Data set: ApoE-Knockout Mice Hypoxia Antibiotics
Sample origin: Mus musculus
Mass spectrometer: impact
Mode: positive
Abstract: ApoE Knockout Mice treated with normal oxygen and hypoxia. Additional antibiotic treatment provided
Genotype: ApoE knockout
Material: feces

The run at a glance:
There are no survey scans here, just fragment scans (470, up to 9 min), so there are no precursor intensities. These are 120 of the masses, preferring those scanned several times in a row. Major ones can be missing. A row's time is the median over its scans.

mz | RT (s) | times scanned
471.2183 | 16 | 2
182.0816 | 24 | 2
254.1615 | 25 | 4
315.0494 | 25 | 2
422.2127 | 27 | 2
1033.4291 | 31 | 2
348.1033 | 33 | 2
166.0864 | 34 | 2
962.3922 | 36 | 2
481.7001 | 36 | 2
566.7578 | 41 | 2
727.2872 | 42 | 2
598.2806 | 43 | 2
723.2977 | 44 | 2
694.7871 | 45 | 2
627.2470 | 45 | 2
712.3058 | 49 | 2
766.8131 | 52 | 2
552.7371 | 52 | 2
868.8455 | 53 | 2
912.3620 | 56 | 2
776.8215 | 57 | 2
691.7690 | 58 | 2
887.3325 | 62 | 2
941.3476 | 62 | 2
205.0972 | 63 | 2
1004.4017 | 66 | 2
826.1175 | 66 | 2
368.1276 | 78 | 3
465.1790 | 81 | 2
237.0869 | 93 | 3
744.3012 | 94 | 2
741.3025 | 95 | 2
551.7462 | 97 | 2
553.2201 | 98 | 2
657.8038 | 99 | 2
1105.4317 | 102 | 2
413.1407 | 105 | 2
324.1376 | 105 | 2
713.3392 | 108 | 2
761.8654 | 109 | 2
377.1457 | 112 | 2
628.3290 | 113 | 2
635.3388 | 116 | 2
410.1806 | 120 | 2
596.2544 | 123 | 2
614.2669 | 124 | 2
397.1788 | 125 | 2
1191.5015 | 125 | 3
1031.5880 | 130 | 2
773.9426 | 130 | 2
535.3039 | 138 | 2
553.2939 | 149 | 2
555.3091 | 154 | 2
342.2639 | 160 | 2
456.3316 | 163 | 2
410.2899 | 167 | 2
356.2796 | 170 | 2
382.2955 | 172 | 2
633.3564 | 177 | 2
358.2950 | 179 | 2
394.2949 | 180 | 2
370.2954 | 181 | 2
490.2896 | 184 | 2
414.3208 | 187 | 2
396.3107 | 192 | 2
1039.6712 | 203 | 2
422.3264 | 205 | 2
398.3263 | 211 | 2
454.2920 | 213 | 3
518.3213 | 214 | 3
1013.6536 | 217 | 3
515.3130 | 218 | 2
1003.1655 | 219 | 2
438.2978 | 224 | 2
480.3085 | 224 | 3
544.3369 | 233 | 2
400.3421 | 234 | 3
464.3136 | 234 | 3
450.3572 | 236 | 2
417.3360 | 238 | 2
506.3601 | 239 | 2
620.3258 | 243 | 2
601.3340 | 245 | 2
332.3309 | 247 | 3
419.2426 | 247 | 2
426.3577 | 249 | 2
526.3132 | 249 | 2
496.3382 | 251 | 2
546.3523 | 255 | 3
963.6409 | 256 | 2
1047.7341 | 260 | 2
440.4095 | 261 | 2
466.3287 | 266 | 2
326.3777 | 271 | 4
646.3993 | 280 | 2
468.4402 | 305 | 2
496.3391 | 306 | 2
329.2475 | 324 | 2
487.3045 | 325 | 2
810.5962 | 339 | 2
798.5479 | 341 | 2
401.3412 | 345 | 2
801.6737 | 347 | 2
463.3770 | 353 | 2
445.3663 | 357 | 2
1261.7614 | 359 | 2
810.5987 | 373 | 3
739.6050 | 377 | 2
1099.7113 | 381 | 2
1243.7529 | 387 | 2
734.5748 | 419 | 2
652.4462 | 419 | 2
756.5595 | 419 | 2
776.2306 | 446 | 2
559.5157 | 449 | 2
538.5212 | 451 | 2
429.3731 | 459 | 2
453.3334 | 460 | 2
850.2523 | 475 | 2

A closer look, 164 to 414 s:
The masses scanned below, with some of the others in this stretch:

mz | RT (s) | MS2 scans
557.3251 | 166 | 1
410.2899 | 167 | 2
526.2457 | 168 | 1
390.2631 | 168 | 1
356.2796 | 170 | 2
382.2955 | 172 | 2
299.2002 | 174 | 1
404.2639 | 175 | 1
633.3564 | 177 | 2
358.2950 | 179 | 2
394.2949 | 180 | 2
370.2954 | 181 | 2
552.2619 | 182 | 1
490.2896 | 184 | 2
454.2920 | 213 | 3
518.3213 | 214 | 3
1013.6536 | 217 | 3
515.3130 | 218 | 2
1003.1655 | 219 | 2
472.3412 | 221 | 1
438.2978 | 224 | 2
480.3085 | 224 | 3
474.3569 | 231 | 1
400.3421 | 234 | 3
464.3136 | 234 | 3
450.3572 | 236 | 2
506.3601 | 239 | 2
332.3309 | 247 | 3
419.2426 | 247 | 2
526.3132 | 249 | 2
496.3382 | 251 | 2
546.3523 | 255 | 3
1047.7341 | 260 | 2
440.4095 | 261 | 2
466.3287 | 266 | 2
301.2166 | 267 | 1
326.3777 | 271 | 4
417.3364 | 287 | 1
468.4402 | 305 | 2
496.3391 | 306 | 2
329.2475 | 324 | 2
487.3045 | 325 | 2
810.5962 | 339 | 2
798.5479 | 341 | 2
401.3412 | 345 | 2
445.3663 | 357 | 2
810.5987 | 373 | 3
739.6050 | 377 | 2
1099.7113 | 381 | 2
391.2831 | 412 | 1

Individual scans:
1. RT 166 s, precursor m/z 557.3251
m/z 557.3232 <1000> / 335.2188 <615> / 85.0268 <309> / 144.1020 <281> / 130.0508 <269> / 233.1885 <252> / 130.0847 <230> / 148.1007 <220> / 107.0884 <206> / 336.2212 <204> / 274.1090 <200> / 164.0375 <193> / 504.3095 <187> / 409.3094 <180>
Ion formula probably C28H49N2O7S+. (p = 0.52).
Fragment ions: 557.3232 = C28H49N2O7S+ precursor | 409.3094 = C20H45N2O4S+ | 335.2188 = C15H31N2O6+ | 274.1090 = C12H20NO4S+ | 233.1885 = C16H25O+ | 164.0375 = C5H10NO3S+ | 144.1020 = C7H14NO2+

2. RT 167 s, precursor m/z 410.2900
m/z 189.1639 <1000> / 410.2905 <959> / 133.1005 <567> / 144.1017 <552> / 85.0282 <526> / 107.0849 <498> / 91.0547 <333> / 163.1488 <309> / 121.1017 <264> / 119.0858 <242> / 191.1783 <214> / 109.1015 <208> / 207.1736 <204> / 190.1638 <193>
[M+H]+ of CAR 16:3;O, C23H39NO5 (rule-based lipid annotation).
Fragment ions: 410.2905 = C23H40NO5+ precursor | 207.1736 = C14H23O+ | 191.1783 = C14H23+ | 189.1639 = C14H21+ | 163.1488 = C12H19+ | 144.1017 = C7H14NO2+ | 133.1005 = C10H13+ | 121.1017 = C9H13+ | 119.0858 = C9H11+ | 109.1015 = C8H13+ | 107.0849 = C8H11+ | 91.0547 = C7H7+ | 85.0282 = C4H5O2+

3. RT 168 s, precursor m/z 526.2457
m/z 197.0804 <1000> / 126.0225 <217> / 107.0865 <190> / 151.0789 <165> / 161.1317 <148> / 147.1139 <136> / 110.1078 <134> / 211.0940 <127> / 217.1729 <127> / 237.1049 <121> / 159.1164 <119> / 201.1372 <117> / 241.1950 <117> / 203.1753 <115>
By mass alone: 161.1317 C12H17+, 159.1164 C12H15+.

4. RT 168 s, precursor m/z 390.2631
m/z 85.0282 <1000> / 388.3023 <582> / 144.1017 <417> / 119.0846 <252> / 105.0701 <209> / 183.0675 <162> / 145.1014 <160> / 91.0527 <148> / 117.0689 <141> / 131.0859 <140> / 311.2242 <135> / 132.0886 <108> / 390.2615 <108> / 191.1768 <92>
A weak lead: CAR 16:5, C23H35NO4, [M+H]+. (p = 0.57).
Fragment ions: 390.2615 = C23H36NO4+ precursor | 311.2242 = C21H29NO+• | 183.0675 = C12H9NO+• | 145.1014 = C11H13+ | 144.1017 = C7H14NO2+ | 131.0859 = C10H11+ | 119.0846 = C9H11+ | 117.0689 = C9H9+ | 105.0701 = C8H9+ | 85.0282 = C4H5O2+

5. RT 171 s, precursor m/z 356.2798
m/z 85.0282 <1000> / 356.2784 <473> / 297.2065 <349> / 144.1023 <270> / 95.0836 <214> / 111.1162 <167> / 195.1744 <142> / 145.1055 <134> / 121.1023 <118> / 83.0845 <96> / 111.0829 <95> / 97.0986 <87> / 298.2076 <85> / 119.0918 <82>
[M+H]+ of CAR 13:1, C20H37NO4 (rule-based lipid annotation).
Fragment ions: 356.2784 = C20H38NO4+ precursor | 297.2065 = C17H29O4+ (C3H9N lost) | 195.1744 = C13H23O+ | 144.1023 = C7H14NO2+ | 111.1162 = C8H15+ | 85.0282 = C4H5O2+ | 83.0845 = C6H11+

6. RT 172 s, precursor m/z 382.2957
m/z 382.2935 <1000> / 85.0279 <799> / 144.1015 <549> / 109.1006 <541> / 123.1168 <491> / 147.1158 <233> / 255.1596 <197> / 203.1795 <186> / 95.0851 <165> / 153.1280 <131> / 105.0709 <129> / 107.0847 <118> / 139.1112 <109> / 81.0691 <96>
CAR 15:2, C22H39NO4, [M+H]+; acylcarnitine by its class-specific fragments.
Fragment ions: 382.2935 = C22H40NO4+ precursor | 255.1596 = C14H23O4+ | 203.1795 = C15H23+ | 153.1280 = C10H17O+ | 147.1158 = C11H15+ | 144.1015 = C7H14NO2+ | 139.1112 = C9H15O+ | 123.1168 = C9H15+ | 109.1006 = C8H13+ | 107.0847 = C8H11+ | 95.0851 = C7H11+ | 85.0279 = C4H5O2+ | 81.0691 = C6H9+

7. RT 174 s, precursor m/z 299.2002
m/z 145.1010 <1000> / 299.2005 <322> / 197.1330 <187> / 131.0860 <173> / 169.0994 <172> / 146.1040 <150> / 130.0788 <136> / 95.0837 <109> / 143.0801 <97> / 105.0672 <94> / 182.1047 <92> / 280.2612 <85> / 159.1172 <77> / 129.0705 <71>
Composition C20H27O2+; not identified further. A better scan would help confirm this. (p = 0.98).
Fragment ions: 299.2005 = C20H27O2+ precursor | 197.1330 = C15H17+ | 159.1172 = C12H15+ | 145.1010 = C11H13+ | 131.0860 = C10H11+ | 129.0705 = C10H9+
Ranked candidates for C20H28O3 [M+H-H2O]+: CC(C)(O)c1ccc2c(c1)CCC1C(C)(C(=O)O)CCCC21C 0.18 | other 0.82

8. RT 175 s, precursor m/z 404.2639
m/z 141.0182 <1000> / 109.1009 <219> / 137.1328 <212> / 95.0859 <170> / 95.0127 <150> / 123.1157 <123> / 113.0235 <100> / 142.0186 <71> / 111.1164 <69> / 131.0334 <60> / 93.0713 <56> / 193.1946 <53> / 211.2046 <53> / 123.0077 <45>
Likely formula C20H34O7 ([M+NH4]+, ion C20H38NO7+). A better scan would help confirm this. (p = 0.73).
Fragment ions: 211.2046 = C14H27O+ | 193.1946 = C14H25+ | 141.0182 = C6H5O4+ | 137.1328 = C10H17+ | 131.0334 = C5H7O4+ | 123.1157 = C9H15+ | 113.0235 = C5H5O3+ | 111.1164 = C8H15+ | 109.1009 = C8H13+ | 95.0859 = C7H11+ | 95.0127 = C5H3O2+
Ranked candidates for C20H34O7 [M+NH4]+: CCCCCCCCCCCCCC(=O)OCC(O)C1OC(=O)C(O)=C1O 0.29 | CCCCCCCCCCCCOC1=C(O)C(C(O)COC(C)=O)OC1=O 0.04 | other 0.67

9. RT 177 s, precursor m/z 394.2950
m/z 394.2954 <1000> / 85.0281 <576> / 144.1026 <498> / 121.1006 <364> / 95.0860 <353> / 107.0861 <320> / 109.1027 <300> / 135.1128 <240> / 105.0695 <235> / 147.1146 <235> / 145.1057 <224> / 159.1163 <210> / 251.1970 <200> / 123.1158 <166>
Level 3: CAR 16:3 | C23H39NO4 | [M+H]+. The chain is known only by its carbons and double bonds.
Fragment ions: 394.2954 = C23H40NO4+ precursor | 159.1163 = C12H15+ | 144.1026 = C7H14NO2+ | 123.1158 = C9H15+ | 121.1006 = C9H13+ | 107.0861 = C8H11+ | 105.0695 = C8H9+ | 95.0860 = C7H11+ | 85.0281 = C4H5O2+

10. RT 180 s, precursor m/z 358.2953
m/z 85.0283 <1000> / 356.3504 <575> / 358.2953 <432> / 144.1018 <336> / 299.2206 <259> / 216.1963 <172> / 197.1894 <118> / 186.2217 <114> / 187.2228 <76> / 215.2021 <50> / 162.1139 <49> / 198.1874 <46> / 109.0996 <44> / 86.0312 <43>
Lipid: CAR 13:0 (C20H39NO4, [M+H]+). Branching and the place of the chain on the backbone are not determined.
Fragment ions: 358.2953 = C20H40NO4+ precursor | 299.2206 = C17H31O4+ (C3H9N lost) | 216.1963 = C12H26NO2+ | 197.1894 = C13H25O+ | 186.2217 = C12H28N+ | 144.1018 = C7H14NO2+ | 85.0283 = C4H5O2+

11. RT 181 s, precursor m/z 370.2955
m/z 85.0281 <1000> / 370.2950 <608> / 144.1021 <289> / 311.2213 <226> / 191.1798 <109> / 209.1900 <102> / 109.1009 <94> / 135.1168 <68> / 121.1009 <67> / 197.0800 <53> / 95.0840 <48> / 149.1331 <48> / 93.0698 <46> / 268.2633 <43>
CAR 14:1, C21H39NO4, [M+H]+; acylcarnitine by its class-specific fragments.
Fragment ions: 370.2950 = C21H40NO4+ precursor | 311.2213 = C18H31O4+ (C3H9N lost) | 268.2633 = C17H34NO+ | 209.1900 = C14H25O+ | 197.0800 = C10H13O4+ | 191.1798 = C14H23+ | 149.1331 = C11H17+ | 144.1021 = C7H14NO2+ | 135.1168 = C10H15+ | 121.1009 = C9H13+ | 109.1009 = C8H13+ | 93.0698 = C7H9+ | 85.0281 = C4H5O2+

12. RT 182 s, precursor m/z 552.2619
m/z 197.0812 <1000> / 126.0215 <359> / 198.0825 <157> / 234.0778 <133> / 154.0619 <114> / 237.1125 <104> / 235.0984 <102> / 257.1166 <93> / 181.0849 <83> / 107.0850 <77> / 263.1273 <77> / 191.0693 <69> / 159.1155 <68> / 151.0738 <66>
Ion formula probably C24H42NO13+. The call may need more than this one scan. (p = 0.55).
Fragment ions: 263.1273 = C15H19O4+ | 257.1166 = C16H17O3+ | 237.1125 = C13H17O4+ | 235.0984 = C16H13NO+• | 197.0812 = C10H13O4+ | 191.0693 = C11H11O3+ | 181.0849 = C10H13O3+ | 154.0619 = C8H10O3+• | 107.0850 = C8H11+

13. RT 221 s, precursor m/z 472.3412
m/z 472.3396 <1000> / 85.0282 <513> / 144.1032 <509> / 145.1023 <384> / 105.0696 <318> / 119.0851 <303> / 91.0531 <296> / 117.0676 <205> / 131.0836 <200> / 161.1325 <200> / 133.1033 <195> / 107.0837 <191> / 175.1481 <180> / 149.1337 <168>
Ion formula probably C29H46NO4+. A better scan would help confirm this.

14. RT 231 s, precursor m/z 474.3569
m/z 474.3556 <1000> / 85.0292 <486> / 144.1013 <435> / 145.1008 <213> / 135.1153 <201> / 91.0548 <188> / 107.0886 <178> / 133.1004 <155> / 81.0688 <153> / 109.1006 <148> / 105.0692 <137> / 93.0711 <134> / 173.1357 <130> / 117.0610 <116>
Composition C29H48NO4+; not identified further.

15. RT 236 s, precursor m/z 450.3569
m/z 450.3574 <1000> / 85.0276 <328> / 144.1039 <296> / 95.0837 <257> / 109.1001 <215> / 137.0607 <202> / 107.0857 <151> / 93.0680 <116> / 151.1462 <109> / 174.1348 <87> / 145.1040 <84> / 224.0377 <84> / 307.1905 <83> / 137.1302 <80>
Composition C27H48NO4+; not identified further.

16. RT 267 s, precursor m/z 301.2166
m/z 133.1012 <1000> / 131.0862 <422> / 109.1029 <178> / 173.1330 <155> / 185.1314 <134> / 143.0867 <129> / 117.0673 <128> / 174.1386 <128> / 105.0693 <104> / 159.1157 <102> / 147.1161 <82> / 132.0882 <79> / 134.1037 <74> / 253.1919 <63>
Composition C20H29O2+; not identified further. A better scan would help confirm this. (p = 0.98).
Fragment ions: 185.1314 = C14H17+ | 173.1330 = C13H17+ | 159.1157 = C12H15+ | 147.1161 = C11H15+ | 133.1012 = C10H13+ | 131.0862 = C10H11+ | 105.0693 = C8H9+

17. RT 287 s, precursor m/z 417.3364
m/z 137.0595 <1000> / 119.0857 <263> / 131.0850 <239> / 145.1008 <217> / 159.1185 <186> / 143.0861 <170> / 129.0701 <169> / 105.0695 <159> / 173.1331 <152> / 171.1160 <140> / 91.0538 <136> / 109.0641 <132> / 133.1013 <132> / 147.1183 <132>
Ion formula probably C27H45O3+. (p = 0.88).
Fragment ions: 173.1331 = C13H17+ | 171.1160 = C13H15+ | 145.1008 = C11H13+ | 143.0861 = C11H11+ | 137.0595 = C8H9O2+ | 133.1013 = C10H13+ | 131.0850 = C10H11+ | 129.0701 = C10H9+ | 119.0857 = C9H11+ | 109.0641 = C7H9O+ | 105.0695 = C8H9+ | 91.0538 = C7H7+

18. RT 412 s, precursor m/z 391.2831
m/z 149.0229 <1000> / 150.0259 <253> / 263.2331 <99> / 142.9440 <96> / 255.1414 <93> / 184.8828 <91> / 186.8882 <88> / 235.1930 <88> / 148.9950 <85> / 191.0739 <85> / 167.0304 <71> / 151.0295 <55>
Likely formula C24H38O4 ([M+H]+, ion C24H39O4+). (p = 0.86).
Fragment ions: 149.0229 = C8H5O3+

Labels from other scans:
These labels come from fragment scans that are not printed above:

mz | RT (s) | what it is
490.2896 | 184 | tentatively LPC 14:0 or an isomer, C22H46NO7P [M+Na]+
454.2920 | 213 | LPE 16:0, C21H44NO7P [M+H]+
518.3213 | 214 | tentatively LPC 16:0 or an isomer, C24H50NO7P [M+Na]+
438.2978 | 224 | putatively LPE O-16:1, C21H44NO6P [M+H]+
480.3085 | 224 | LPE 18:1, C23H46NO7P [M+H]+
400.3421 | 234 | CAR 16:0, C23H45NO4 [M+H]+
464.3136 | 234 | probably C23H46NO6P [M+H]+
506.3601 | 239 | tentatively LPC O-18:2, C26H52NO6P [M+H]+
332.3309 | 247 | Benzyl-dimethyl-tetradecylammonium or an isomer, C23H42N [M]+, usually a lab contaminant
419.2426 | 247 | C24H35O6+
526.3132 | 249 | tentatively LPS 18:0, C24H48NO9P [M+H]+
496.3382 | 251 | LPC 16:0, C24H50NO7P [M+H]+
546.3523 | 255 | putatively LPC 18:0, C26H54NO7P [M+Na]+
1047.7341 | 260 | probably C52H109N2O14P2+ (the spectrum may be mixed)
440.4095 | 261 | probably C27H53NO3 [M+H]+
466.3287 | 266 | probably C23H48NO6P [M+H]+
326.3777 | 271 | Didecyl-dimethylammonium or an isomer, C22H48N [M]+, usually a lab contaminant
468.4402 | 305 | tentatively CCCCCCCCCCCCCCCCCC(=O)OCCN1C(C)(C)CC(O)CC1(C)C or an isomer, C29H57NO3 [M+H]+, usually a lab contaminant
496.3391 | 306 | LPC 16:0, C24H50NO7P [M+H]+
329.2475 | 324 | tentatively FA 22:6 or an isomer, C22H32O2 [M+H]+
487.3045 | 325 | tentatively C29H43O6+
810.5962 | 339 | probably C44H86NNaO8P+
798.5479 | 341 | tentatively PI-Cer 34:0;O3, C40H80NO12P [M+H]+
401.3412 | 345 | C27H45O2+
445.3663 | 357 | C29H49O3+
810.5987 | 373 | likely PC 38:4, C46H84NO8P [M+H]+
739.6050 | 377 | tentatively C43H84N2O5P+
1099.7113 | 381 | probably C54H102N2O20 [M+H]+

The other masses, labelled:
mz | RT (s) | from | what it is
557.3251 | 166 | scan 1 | tentatively C28H49N2O7S+
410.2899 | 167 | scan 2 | CAR 16:3;O, C23H39NO5 [M+H]+
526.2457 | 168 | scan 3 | no label
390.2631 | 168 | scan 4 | tentatively CAR 16:5, C23H35NO4 [M+H]+
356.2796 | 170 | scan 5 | CAR 13:1, C20H37NO4 [M+H]+
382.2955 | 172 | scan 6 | CAR 15:2, C22H39NO4 [M+H]+
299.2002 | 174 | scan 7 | probably C20H27O2+
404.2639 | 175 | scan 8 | probably C20H34O7 [M+NH4]+
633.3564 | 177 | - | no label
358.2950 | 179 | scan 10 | CAR 13:0, C20H39NO4 [M+H]+
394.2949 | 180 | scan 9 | CAR 16:3, C23H39NO4 [M+H]+
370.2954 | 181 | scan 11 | CAR 14:1, C21H39NO4 [M+H]+
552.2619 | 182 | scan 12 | tentatively C24H42NO13+
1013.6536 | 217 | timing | probably [2M+Na]+ of the molecule that gives 518.3213 (tentatively LPC 16:0 or an isomer)
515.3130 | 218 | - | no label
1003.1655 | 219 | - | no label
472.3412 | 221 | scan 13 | tentatively C29H46NO4+
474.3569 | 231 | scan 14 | probably C29H48NO4+
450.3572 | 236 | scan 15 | probably C27H48NO4+
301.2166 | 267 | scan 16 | probably C20H29O2+
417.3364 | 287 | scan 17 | tentatively C27H45O3+
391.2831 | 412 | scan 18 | probably C24H38O4 [M+H]+

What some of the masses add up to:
- At 214 s, 2 masses probably come from one molecule, tentatively LPC 16:0 or an isomer (C24H50NO7P): 518.3213 [M+Na]+ and 1013.6536 [2M+Na]+.